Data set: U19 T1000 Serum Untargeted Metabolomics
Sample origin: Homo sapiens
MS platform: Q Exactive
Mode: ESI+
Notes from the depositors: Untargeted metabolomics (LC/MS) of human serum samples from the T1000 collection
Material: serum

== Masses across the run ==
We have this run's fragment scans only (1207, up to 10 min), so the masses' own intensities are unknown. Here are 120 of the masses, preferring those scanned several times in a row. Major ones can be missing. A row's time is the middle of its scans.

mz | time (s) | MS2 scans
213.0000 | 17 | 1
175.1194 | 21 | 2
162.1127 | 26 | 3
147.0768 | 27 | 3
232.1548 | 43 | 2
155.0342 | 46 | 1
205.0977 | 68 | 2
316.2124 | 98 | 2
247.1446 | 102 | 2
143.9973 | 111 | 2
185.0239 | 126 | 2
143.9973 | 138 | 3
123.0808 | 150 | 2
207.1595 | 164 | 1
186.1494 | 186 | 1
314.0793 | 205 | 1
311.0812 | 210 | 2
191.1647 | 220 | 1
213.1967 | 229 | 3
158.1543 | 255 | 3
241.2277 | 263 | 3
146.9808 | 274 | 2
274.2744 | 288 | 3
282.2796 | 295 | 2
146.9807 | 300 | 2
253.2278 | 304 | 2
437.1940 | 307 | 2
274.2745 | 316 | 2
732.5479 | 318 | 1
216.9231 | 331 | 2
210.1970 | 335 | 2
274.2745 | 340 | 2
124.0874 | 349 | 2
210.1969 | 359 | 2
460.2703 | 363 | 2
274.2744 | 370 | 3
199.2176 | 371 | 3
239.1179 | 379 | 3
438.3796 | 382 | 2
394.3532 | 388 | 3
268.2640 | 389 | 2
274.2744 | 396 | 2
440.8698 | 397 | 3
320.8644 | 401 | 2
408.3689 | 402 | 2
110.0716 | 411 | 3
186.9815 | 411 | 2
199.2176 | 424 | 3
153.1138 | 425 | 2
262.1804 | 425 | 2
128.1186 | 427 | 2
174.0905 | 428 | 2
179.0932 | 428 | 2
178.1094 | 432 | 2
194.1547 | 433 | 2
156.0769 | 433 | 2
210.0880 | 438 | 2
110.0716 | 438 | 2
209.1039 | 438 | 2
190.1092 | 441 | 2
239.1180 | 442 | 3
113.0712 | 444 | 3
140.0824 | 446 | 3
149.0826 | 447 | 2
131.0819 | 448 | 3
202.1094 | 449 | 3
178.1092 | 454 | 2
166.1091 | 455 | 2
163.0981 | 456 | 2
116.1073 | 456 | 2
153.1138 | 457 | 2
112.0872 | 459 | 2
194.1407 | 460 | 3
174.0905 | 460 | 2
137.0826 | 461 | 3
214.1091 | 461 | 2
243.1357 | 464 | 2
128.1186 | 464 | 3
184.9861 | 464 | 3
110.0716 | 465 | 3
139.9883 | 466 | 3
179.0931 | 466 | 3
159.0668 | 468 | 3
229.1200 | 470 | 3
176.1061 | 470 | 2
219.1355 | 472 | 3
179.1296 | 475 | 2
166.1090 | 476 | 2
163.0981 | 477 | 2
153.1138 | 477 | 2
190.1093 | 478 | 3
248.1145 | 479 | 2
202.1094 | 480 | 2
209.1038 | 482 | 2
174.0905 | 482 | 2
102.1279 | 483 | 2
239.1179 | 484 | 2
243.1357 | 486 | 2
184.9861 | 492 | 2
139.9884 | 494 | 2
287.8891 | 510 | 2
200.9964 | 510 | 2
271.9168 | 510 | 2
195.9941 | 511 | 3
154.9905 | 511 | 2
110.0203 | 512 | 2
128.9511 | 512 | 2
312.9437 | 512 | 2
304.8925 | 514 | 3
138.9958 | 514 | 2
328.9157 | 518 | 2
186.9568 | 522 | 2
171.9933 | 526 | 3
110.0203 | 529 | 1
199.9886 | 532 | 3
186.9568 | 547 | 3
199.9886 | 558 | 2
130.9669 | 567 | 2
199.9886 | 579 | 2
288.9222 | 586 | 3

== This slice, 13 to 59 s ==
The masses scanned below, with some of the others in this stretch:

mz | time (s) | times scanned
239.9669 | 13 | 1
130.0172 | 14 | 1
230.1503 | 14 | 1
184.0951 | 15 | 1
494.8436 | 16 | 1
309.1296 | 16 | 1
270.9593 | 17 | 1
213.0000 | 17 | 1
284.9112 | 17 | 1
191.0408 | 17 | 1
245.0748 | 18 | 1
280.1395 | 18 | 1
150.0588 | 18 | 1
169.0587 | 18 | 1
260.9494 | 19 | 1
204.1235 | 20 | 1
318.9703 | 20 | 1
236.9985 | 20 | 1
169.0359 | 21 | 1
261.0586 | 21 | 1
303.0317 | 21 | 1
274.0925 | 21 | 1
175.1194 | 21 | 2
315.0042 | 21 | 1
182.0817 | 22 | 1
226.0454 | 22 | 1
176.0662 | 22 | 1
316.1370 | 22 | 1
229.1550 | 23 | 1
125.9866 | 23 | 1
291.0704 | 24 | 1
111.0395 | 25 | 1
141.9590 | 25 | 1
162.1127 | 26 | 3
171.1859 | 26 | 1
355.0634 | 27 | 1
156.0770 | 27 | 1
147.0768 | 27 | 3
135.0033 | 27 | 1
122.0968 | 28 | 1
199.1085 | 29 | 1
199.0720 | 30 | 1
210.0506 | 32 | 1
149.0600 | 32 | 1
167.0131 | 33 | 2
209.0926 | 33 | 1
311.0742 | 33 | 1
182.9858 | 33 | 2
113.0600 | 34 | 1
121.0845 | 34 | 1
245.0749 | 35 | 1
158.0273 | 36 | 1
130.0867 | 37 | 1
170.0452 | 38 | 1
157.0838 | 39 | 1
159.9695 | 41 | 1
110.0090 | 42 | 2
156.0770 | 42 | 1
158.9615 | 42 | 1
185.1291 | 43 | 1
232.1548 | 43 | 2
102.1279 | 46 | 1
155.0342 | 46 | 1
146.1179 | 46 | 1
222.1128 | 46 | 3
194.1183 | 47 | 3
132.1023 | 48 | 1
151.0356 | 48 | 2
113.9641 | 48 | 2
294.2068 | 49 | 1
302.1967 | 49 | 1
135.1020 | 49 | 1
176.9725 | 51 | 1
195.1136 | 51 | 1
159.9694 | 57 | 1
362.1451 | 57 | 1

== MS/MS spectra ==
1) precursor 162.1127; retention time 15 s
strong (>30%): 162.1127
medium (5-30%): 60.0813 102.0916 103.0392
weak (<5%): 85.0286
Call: The ion is C7H16NO3+. (p = 1.00).
Annotated peaks: 162.1127 C7H16NO3+ precursor; 103.0392 C4H7O3+ loss of C3H9N; 102.0916 C5H12NO+ loss of C2H4O2; 85.0286 C4H5O2+; 60.0813 C3H10N+ loss of C4H6O3

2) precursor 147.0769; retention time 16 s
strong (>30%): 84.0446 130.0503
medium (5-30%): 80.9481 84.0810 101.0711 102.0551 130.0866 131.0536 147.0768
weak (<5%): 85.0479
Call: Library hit: Glutamine; C5H10N2O3; [M+H]+; N=C(O)CCC(N)C(=O)O.
Annotated peaks: 147.0768 C5H11N2O3+ precursor; 130.0503 C5H8NO3+ loss of NH3; 102.0551 C4H8NO2+ loss of CH3NO; 101.0711 C4H9N2O+ loss of CH2O2; 84.0446 C4H6NO+ loss of CH5NO2

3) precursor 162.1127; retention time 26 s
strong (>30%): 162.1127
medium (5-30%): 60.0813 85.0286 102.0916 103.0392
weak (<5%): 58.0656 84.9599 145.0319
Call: The ion is C7H16NO3+. (p = 1.00).
Annotated peaks: 162.1127 C7H16NO3+ precursor; 103.0392 C4H7O3+ loss of C3H9N; 102.0916 C5H12NO+ loss of C2H4O2; 85.0286 C4H5O2+; 60.0813 C3H10N+ loss of C4H6O3; 58.0656 C3H8N+ loss of C4H8O3

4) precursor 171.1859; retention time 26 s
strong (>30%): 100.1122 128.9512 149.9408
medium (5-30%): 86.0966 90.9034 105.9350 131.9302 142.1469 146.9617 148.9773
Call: Likely formula C10H22N2 ([M+H]+, ion C10H23N2+). Much of the strong signal is not assigned to this ion.

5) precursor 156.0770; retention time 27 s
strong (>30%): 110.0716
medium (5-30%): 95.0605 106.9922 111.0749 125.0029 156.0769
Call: [M+H]+ of C6H9N3O2: histidine, NC(Cc1c[nH]cn1)C(=O)O. (p = 0.94). Likely class: Carboxylic acids and derivatives.
Candidates for C6H9N3O2 [M+H]+, with the chance of each: histidine, NC(Cc1c[nH]cn1)C(=O)O, p=94%; something else, p=6%
Annotated peaks: 156.0769 C6H10N3O2+ precursor; 110.0716 C5H8N3+ histidine immonium; 95.0605 C5H7N2+ loss of CH3NO2

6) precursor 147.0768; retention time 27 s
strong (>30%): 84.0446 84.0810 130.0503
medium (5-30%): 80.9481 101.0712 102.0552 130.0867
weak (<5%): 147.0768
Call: Glutamine, C5H10N2O3, [M+H]+, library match (level 2). SMILES N=C(O)CCC(N)C(=O)O.
Annotated peaks: 147.0768 C5H11N2O3+ precursor; 130.0503 C5H8NO3+ loss of NH3; 102.0552 C4H8NO2+ loss of CH3NO; 101.0712 C4H9N2O+ loss of CH2O2; 84.0446 C4H6NO+ loss of CH5NO2

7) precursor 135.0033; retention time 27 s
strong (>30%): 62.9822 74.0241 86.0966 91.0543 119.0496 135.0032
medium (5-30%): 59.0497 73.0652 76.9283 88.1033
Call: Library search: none. Formula: undetermined.

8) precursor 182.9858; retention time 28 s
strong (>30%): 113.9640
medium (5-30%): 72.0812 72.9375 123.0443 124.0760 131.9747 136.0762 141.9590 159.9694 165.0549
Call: Reads as iron adduct ion (FeC5H7N2O2+). (p = 0.77)

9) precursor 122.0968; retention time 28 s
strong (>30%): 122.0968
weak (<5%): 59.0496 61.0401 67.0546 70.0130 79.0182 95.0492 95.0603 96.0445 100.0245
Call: The ion is C8H12N+. This scan alone may not settle the call.

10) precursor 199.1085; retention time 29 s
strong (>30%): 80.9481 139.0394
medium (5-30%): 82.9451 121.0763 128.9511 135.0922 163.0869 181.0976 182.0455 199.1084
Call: Best ion formula, uncertain: C9H15N2O3+. (p = 0.77).
Annotated peaks: 199.1084 C9H15N2O3+ precursor; 181.0976 C9H13N2O2+ loss of H2O; 163.0869 C9H11N2O+ loss of 2 H2O; 139.0394 C7H7O3+ loss of C2H8N2; 135.0922 C8H11N2+ loss of CH2O2 + H2O; 121.0763 C7H9N2+ loss of C2H6O3

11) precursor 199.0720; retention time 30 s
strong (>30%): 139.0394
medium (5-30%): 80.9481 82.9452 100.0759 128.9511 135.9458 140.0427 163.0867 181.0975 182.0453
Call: Likely formula C8H10N2O4 ([M+H]+, ion C8H11N2O4+). (p = 0.74).
Annotated peaks: 182.0453 C8H8NO4+ loss of NH3; 139.0394 C7H7O3+ loss of CH4N2O; 100.0759 C5H10NO+ loss of C3HNO3

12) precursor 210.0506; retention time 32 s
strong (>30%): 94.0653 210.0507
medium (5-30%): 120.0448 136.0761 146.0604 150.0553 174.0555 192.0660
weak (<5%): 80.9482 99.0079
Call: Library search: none. Formula: undetermined. Fragments with one fitting formula: 99.0079 C4H3O3+.

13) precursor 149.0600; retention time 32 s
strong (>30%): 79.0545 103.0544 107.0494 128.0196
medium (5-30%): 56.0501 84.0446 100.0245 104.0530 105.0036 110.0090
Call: Likely formula C9H8O2 ([M+H]+, ion C9H9O2+). (p = 0.81).
Candidates, with the chance of each: O=C(O)CC(O)c1ccccc1 as [M+H-H2O]+, p=16%; 3-Isochromanone, O=C1Cc2ccccc2CO1 as [M+H]+, p=3%; something else, p=81%
Annotated peaks: 107.0494 C7H7O+ loss of C2H2O; 103.0544 C8H7+ loss of CH2O2; 79.0545 C6H7+ loss of C3H2O2

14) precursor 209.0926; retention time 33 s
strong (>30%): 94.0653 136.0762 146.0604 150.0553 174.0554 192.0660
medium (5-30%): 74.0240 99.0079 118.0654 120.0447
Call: Neutral formula C10H12N2O3 ([M+H]+); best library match Kynurenine, SMILES Nc1ccccc1C(=O)CC(N)C(=O)O. Compound class: Organic oxygen compounds > Organooxygen compounds.
Annotated peaks: 192.0660 C10H10NO3+ loss of NH3; 174.0554 C10H8NO2+ loss of H2O + NH3; 150.0553 C8H8NO2+ loss of C2H5NO; 146.0604 C9H8NO+ loss of CH5NO2; 136.0762 C8H10NO+ (*CC(=O)c1ccccc1N); 120.0447 C7H6NO+ (*C(=O)c1ccccc1N); 118.0654 C8H8N+ loss of C2H5NO3; 99.0079 C4H3O3+ loss of C6H10N2; 94.0653 C6H8N+ (*c1ccccc1N); 74.0240 C2H4NO2+ loss of C8H9NO

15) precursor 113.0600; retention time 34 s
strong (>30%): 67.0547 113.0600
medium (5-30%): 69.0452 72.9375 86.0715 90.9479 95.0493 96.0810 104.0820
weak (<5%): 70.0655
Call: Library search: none. Formula: undetermined. Mass differences fit H2O to 95.0493, CH2O2 to 67.0547. Fragments with one fitting formula: 95.0493 C6H7O+, 69.0452 C3H5N2+, 67.0547 C5H7+.

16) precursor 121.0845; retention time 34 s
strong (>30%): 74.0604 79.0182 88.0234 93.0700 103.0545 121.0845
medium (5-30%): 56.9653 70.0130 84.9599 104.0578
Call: The ion is C8H10N+. The selected precursor is its M+1 isotope peak.

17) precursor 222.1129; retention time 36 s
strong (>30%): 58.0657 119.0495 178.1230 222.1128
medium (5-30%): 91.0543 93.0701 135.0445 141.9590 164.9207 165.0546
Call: The ion is C12H16NO3+. (p = 1.00).
Annotated peaks: 222.1128 C12H16NO3+ precursor; 178.1230 C11H16NO+ loss of CO2; 165.0546 C9H9O3+ loss of C3H7N; 135.0445 C8H7O2+ loss of C4H9NO; 119.0495 C8H7O+ loss of C4H9NO2; 93.0701 C7H9+ loss of C5H7NO3; 91.0543 C7H7+ loss of C5H9NO3; 58.0657 C3H8N+ loss of C9H8O3

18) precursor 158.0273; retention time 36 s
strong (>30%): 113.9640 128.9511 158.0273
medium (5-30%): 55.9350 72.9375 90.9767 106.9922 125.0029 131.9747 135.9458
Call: Likely inorganic or metal-containing ion. (p = 0.80)

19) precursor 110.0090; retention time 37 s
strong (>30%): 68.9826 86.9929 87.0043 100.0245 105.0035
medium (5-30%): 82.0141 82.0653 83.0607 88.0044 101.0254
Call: Reads as magnesium adduct ion (MgC3H4NO2+). (p = 0.96)

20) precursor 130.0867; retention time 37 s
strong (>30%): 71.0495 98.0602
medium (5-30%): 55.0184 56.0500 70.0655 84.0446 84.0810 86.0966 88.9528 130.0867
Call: Likely formula C6H11NO2 ([M+H]+, ion C6H12NO2+). (p = 0.75).
Annotated peaks: 130.0867 C6H12NO2+ precursor; 98.0602 C5H8NO+ loss of CH4O; 86.0966 C5H12N+ loss of CO2; 84.0810 C5H10N+ loss of CH2O2; 84.0446 C4H6NO+ loss of C2H6O; 71.0495 C4H7O+ loss of C2H5NO; 70.0655 C4H8N+ loss of C2H4O2; 56.0500 C3H6N+ loss of C3H6O2; 55.0184 C3H3O+ loss of C3H9NO

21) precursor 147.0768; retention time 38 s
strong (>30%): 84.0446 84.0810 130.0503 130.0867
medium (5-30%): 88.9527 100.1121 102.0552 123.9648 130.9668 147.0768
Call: [M+H]+ of C5H10N2O3: Glutamine, NC(=O)CCC(N)C(=O)O. (p = 0.95). Likely class: Carboxylic acids and derivatives.
Candidates for C5H10N2O3 [M+H]+, with the chance of each: Glutamine, NC(=O)CCC(N)C(=O)O, p=95%; something else, p=5%
Annotated peaks: 147.0768 C5H11N2O3+ precursor; 130.0503 C5H8NO3+ loss of NH3; 102.0552 C4H8NO2+ loss of CH3NO; 84.0446 C4H6NO+ loss of CH5NO2

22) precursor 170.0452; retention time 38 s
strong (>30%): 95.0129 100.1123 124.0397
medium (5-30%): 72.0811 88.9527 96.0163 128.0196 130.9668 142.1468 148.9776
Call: [M+H]+ of C7H7NO4; best candidate, uncertain: N-(2-furoyl)glycine, O=C(O)CNC(=O)c1ccco1. (p = 0.65).
Candidates for C7H7NO4 [M+H]+, with the chance of each: N-(2-furoyl)glycine, O=C(O)CNC(=O)c1ccco1, p=65%; something else, p=35%
Annotated peaks: 124.0397 C6H6NO2+ loss of CH2O2; 95.0129 C5H3O2+ loss of C2H5NO2

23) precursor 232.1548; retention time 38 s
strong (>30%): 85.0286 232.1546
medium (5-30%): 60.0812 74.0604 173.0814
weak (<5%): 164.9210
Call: Level 3: CAR 4:0 | C11H21NO4 | [M+H]+.
Annotated peaks: 232.1546 C11H22NO4+ precursor; 173.0814 C8H13O4+ loss of C3H9N; 85.0286 C4H5O2+ loss of C7H17NO2; 74.0604 C3H8NO+ loss of C8H14O3; 60.0812 C3H10N+ loss of C8H12O4

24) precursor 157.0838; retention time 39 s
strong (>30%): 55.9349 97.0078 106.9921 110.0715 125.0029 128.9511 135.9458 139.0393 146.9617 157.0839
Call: Best ion formula, uncertain: C6H14NaO3+. This ion alone may not settle the call. Much of the strong signal is not assigned to this ion.

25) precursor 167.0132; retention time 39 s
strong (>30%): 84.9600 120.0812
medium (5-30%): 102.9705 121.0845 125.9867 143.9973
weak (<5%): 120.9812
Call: Reads as calcium adduct ion (CaC5H7N2O2+). (p = 0.86)

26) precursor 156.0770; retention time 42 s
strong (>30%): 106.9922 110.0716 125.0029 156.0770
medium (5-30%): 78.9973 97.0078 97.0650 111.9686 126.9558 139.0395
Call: [M+H]+ of C6H9N3O2, probably histidine, NC(Cc1c[nH]cn1)C(=O)O.

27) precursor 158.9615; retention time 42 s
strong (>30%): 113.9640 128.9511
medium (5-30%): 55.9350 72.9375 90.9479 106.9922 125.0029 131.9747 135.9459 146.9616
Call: Likely salt cluster ion. (p = 0.80)

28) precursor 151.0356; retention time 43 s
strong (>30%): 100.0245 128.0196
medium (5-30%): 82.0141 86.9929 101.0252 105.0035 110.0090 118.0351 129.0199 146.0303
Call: Reads as magnesium adduct ion (MgC5H7N2O2+). (p = 0.79)

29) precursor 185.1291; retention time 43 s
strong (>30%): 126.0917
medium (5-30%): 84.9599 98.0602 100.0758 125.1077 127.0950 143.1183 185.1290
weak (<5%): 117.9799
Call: [M+H]+ of C9H16N2O2; best candidate, uncertain: N-[3-(2-oxopyrrolidin-1-yl)propyl]acetamide, CC(=O)NCCCN1CCCC1=O. (p = 0.51).
Candidates for C9H16N2O2 [M+H]+, with the chance of each: N-[3-(2-oxopyrrolidin-1-yl)propyl]acetamide, CC(=O)NCCCN1CCCC1=O, p=51%; something else, p=49%
Annotated peaks: 185.1290 C9H17N2O2+ precursor; 143.1183 C7H15N2O+ loss of C2H2O; 126.0917 C7H12NO+ loss of C2H5NO; 125.1077 C7H13N2+ loss of C2H4O2; 100.0758 C5H10NO+ loss of C4H7NO; 98.0602 C5H8NO+ loss of C4H9NO

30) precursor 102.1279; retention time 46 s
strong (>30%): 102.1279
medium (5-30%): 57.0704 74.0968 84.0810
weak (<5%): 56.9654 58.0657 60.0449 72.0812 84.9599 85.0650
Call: [M+H]+ of C6H15N; best candidate, uncertain: Triethylamine, CCN(CC)CC. (p = 0.70). Likely class: Organonitrogen compounds.
Candidates for C6H15N [M+H]+, with the chance of each: Triethylamine, CCN(CC)CC, p=70%; N,N-dimethylbutylamine, CCCCN(C)C, p=3%; something else, p=27%
Annotated peaks: 102.1279 C6H16N+ precursor; 74.0968 C4H12N+ loss of C2H4; 72.0812 C4H10N+ loss of C2H6; 58.0657 C3H8N+ loss of C3H8; 57.0704 C4H9+ loss of C2H7N

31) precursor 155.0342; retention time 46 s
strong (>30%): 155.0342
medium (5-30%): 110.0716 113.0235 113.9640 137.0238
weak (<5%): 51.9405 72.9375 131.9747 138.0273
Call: Likely formula C7H6O4 ([M+H]+, ion C7H7O4+). (p = 0.77).
Annotated peaks: 155.0342 C7H7O4+ precursor; 137.0238 C7H5O3+ loss of H2O; 113.0235 C5H5O3+ loss of C2H2O

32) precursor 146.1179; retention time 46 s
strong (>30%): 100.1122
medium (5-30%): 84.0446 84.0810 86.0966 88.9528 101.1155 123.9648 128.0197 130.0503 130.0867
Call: The ion is C7H16NO2+. (p = 1.00). Likely class: Carboxylic acids and derivatives.
Annotated peaks: 130.0867 C6H12NO2+ loss of CH4; 100.1122 C6H14N+ loss of CH2O2; 86.0966 C5H12N+ loss of C2H4O2; 84.0810 C5H10N+ loss of C2H6O2; 84.0446 C4H6NO+

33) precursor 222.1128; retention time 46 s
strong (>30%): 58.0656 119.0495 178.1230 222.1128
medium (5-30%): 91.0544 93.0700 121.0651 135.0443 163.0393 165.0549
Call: The ion is C12H16NO3+. (p = 1.00).
Annotated peaks: 222.1128 C12H16NO3+ precursor; 178.1230 C11H16NO+ loss of CO2; 165.0549 C9H9O3+ loss of C3H7N; 163.0393 C9H7O3+ loss of C3H9N; 135.0443 C8H7O2+ loss of C4H9NO; 121.0651 C8H9O+ loss of C4H7NO2; 119.0495 C8H7O+ loss of C4H9NO2; 93.0700 C7H9+ loss of C5H7NO3; 91.0544 C7H7+ loss of C5H9NO3; 58.0656 C3H8N+ loss of C9H8O3

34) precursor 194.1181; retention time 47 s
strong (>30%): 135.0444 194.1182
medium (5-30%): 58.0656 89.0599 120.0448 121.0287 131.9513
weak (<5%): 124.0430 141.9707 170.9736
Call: Likely formula C11H15NO2 ([M+H]+, ion C11H16NO2+). (p = 0.96).
Candidates for C11H15NO2 [M+H]+, with the chance of each: 1,3-Benzodioxolylbutanamine, CCC(N)Cc1ccc2c(c1)OCO2, p=7%; CNC(C)Cc1cccc(C(=O)O)c1 (in silico), p=4%; something else, p=89%
Annotated peaks: 194.1182 C11H16NO2+ precursor; 135.0444 C8H7O2+ loss of C3H9N; 121.0287 C7H5O2+ loss of C4H11N; 120.0448 C7H6NO+ loss of C4H10O; 58.0656 C3H8N+ loss of C8H8O2

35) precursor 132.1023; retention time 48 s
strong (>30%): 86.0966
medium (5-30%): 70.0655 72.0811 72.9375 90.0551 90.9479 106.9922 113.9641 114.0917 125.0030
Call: Likely formula C6H13NO2 ([M+H]+, ion C6H14NO2+). (p = 0.96). Likely class: Carboxylic acids and derivatives.
Candidates for C6H13NO2 [M+H]+, with the chance of each: Leucine, CC(C)CC(N)C(=O)O, p=28%; Isoleucine, CCC(C)C(N)C(=O)O, p=12%; Norleucine, CCCCC(N)C(=O)O, p=5%; something else, p=55%
Annotated peaks: 114.0917 C6H12NO+ loss of H2O; 90.0551 C3H8NO2+ loss of C3H6; 86.0966 C5H12N+ loss of CH2O2; 72.0811 C4H10N+ loss of C2H4O2; 70.0655 C4H8N+ loss of C2H6O2

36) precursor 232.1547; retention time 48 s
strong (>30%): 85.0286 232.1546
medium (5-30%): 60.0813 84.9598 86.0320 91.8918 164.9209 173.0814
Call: CAR 4:0, C11H21NO4, [M+H]+; acylcarnitine by its class-specific fragments. Branching and the place of the chain on the backbone are not determined.
Annotated peaks: 232.1546 C11H22NO4+ precursor; 173.0814 C8H13O4+ loss of C3H9N; 85.0286 C4H5O2+ loss of C7H17NO2; 60.0813 C3H10N+ loss of C8H12O4

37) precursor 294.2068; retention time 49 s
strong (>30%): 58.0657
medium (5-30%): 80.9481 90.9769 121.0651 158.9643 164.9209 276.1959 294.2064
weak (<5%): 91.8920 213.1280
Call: Best ion formula, uncertain: C17H28NO3+. This spectrum alone may not be enough to confirm it. (p = 0.69).
Annotated peaks: 294.2064 C17H28NO3+ precursor; 276.1959 C17H26NO2+ loss of H2O; 213.1280 C15H17O+; 121.0651 C8H9O+ loss of C9H19NO2; 58.0657 C3H8N+

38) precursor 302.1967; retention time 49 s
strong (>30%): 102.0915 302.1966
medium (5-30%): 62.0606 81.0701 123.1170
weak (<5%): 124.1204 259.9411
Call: [M+H]+ of C15H27NO5; best candidate, uncertain: CC1(C)CC(OC(=O)CCC(=O)O)CC(C)(C)N1CCO. (p = 0.63).
Candidates for C15H27NO5 [M+H]+, with the chance of each: CC1(C)CC(OC(=O)CCC(=O)O)CC(C)(C)N1CCO, p=63%; CC1(C)CC(O)CC(C)(C)N1CCOC(=O)CCC(=O)O, p=5%; CCON1C(C)(C)CC(OC(=O)CCC(=O)O)CC1(C)C, p=4%; CC(O)N1C(C)(C)CC(OC(=O)CCC(=O)O)CC1(C)C, p=3%; something else, p=25%
Annotated peaks: 302.1966 C15H28NO5+ precursor; 123.1170 C9H15+ loss of C6H13NO5; 102.0915 C5H12NO+; 81.0701 C6H9+; 62.0606 C2H8NO+

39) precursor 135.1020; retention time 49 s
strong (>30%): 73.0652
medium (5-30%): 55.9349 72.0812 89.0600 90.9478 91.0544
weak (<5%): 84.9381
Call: [M+H]+ of C6H14O3, probably 2-(2-Ethoxyethoxy)ethanol, CCOCCOCCO. (p = 0.81). Likely class: Organooxygen compounds.
Candidates for C6H14O3 [M+H]+, with the chance of each: 2-(2-Ethoxyethoxy)ethanol, CCOCCOCCO, p=81%; something else, p=19%
Annotated peaks: 89.0600 C4H9O2+ loss of C2H6O; 73.0652 C4H9O+ (*CCOCC)

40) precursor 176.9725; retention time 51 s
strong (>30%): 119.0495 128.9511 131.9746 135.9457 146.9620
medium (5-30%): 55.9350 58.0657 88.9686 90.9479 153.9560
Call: Likely inorganic or metal-containing ion. (p = 0.80)

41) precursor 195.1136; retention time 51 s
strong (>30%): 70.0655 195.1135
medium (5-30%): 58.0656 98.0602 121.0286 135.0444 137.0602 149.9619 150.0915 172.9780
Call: Tentatively O=C1C2CCCN2C(=O)C2CCCN12 or a related isomer (C10H14N2O2, [M+H]+). (p = 0.59).
Annotated peaks: 195.1135 C10H15N2O2+ precursor; 150.0915 C9H12NO+ loss of CH3NO; 137.0602 C8H9O2+ loss of C2H6N2; 135.0444 C8H7O2+ loss of C2H8N2; 121.0286 C7H5O2+ loss of C3H10N2; 98.0602 C5H8NO+ loss of C5H7NO; 70.0655 C4H8N+ loss of C6H7NO2; 58.0656 C3H8N+ loss of C7H7NO2

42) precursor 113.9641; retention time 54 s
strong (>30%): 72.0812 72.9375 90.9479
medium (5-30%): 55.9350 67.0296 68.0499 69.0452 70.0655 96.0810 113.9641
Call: Reads as iron adduct ion (FeC2H4NO+). This scan alone may not settle the call. (p = 0.95)

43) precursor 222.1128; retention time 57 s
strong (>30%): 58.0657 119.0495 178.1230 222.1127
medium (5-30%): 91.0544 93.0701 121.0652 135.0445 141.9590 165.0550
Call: The ion is C12H16NO3+. (p = 1.00).
Annotated peaks: 222.1127 C12H16NO3+ precursor; 178.1230 C11H16NO+ loss of CO2; 165.0550 C9H9O3+ loss of C3H7N; 135.0445 C8H7O2+ loss of C4H9NO; 121.0652 C8H9O+ loss of C4H7NO2; 119.0495 C8H7O+ loss of C4H9NO2; 93.0701 C7H9+ loss of C5H7NO3; 91.0544 C7H7+ loss of C5H9NO3; 58.0657 C3H8N+ loss of C9H8O3

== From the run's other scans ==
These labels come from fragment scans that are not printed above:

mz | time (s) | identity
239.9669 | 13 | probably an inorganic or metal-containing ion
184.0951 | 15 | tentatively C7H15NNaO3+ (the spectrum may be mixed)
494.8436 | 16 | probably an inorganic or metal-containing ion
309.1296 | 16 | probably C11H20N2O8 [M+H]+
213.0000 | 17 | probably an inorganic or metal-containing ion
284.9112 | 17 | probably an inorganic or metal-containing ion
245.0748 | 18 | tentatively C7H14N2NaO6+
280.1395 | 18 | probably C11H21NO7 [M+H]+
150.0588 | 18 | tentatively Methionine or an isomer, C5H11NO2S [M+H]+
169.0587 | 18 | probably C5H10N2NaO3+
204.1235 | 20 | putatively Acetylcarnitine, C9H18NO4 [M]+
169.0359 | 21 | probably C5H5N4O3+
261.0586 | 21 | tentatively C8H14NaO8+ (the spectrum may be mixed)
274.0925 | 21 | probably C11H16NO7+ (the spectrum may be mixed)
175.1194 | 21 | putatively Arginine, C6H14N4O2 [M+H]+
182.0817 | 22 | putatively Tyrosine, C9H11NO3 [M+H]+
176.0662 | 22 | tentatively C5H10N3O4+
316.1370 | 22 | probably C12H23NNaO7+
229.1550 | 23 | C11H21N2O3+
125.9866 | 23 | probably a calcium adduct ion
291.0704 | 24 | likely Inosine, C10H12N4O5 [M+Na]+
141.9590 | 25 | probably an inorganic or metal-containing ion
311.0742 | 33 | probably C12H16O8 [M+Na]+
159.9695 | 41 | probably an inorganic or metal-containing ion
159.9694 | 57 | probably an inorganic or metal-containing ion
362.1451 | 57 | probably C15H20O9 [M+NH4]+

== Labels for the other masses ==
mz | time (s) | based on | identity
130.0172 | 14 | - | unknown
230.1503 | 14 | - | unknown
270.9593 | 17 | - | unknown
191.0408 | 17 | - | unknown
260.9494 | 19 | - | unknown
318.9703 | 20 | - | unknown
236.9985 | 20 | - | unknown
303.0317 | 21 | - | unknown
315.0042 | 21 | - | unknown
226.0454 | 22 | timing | probably [M+2Na-H]+ of the molecule that gives 182.0817 (putatively Tyrosine)
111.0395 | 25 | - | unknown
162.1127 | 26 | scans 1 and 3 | C7H16NO3+
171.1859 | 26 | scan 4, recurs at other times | probably C10H22N2 [M+H]+ (the spectrum may be mixed) (perhaps background, or a peak's tail)
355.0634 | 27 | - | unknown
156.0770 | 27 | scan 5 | histidine, C6H9N3O2 [M+H]+
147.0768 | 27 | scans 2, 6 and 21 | putatively Glutamine, C5H10N2O3 [M+H]+
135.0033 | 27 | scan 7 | unknown
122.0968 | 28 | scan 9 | probably C8H12N+
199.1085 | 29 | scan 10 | tentatively C9H15N2O3+
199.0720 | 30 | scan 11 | probably C8H10N2O4 [M+H]+
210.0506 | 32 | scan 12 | unknown
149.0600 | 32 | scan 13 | probably C9H8O2 [M+H]+
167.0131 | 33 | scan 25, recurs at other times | probably a calcium adduct ion (perhaps background, or a peak's tail)
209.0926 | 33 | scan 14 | putatively Kynurenine, C10H12N2O3 [M+H]+
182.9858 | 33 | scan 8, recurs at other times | probably an iron adduct ion (perhaps background, or a peak's tail)
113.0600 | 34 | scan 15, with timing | probably [M+H-NH3]+ of the molecule that gives 130.0867 (C6H11NO2)
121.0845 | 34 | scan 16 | perhaps an isotope peak of C8H10N+
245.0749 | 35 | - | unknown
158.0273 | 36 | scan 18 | probably an inorganic or metal-containing ion
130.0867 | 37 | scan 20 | probably C6H11NO2 [M+H]+
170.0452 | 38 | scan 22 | tentatively N-(2-furoyl)glycine, C7H7NO4 [M+H]+
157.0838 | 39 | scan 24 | tentatively C6H14NaO3+ (the spectrum may be mixed)
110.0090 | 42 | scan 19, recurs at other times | probably a magnesium adduct ion (perhaps background, or a peak's tail)
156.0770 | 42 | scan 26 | likely histidine, C6H9N3O2 [M+H]+
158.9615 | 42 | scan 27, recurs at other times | probably a salt cluster ion (perhaps background, or a peak's tail)
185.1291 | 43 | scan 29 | tentatively N-[3-(2-oxopyrrolidin-1-yl)propyl]acetamide, C9H16N2O2 [M+H]+
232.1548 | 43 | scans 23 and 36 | CAR 4:0, C11H21NO4 [M+H]+
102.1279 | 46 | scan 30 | tentatively Triethylamine, C6H15N [M+H]+, usually a lab contaminant
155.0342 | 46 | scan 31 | probably C7H6O4 [M+H]+
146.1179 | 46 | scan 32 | C7H16NO2+
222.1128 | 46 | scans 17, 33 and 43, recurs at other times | C12H16NO3+ (perhaps background, or a peak's tail)
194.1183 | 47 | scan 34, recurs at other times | probably C11H15NO2 [M+H]+ (perhaps background, or a peak's tail)
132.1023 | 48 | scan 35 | probably C6H13NO2 [M+H]+
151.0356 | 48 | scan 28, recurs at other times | probably a magnesium adduct ion (perhaps background, or a peak's tail)
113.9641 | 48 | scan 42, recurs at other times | probably an iron adduct ion (perhaps background, or a peak's tail)
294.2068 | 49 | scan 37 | tentatively C17H28NO3+
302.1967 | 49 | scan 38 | tentatively CC1(C)CC(OC(=O)CCC(=O)O)CC(C)(C)N1CCO, C15H27NO5 [M+H]+, usually a lab contaminant
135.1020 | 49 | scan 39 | likely 2-(2-Ethoxyethoxy)ethanol, C6H14O3 [M+H]+, usually a lab contaminant
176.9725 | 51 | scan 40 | probably an inorganic or metal-containing ion
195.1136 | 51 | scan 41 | tentatively O=C1C2CCCN2C(=O)C2CCCN12 or an isomer, C10H14N2O2 [M+H]+

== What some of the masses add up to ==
- At 22 s, 2 masses probably come from one molecule, putatively Tyrosine (C9H11NO3): 182.0817 [M+H]+ and 226.0454 [M+2Na-H]+.
- At 37 s, 2 masses probably come from one molecule, C6H11NO2: 130.0867 [M+H]+ and 113.0600 [M+H-NH3]+.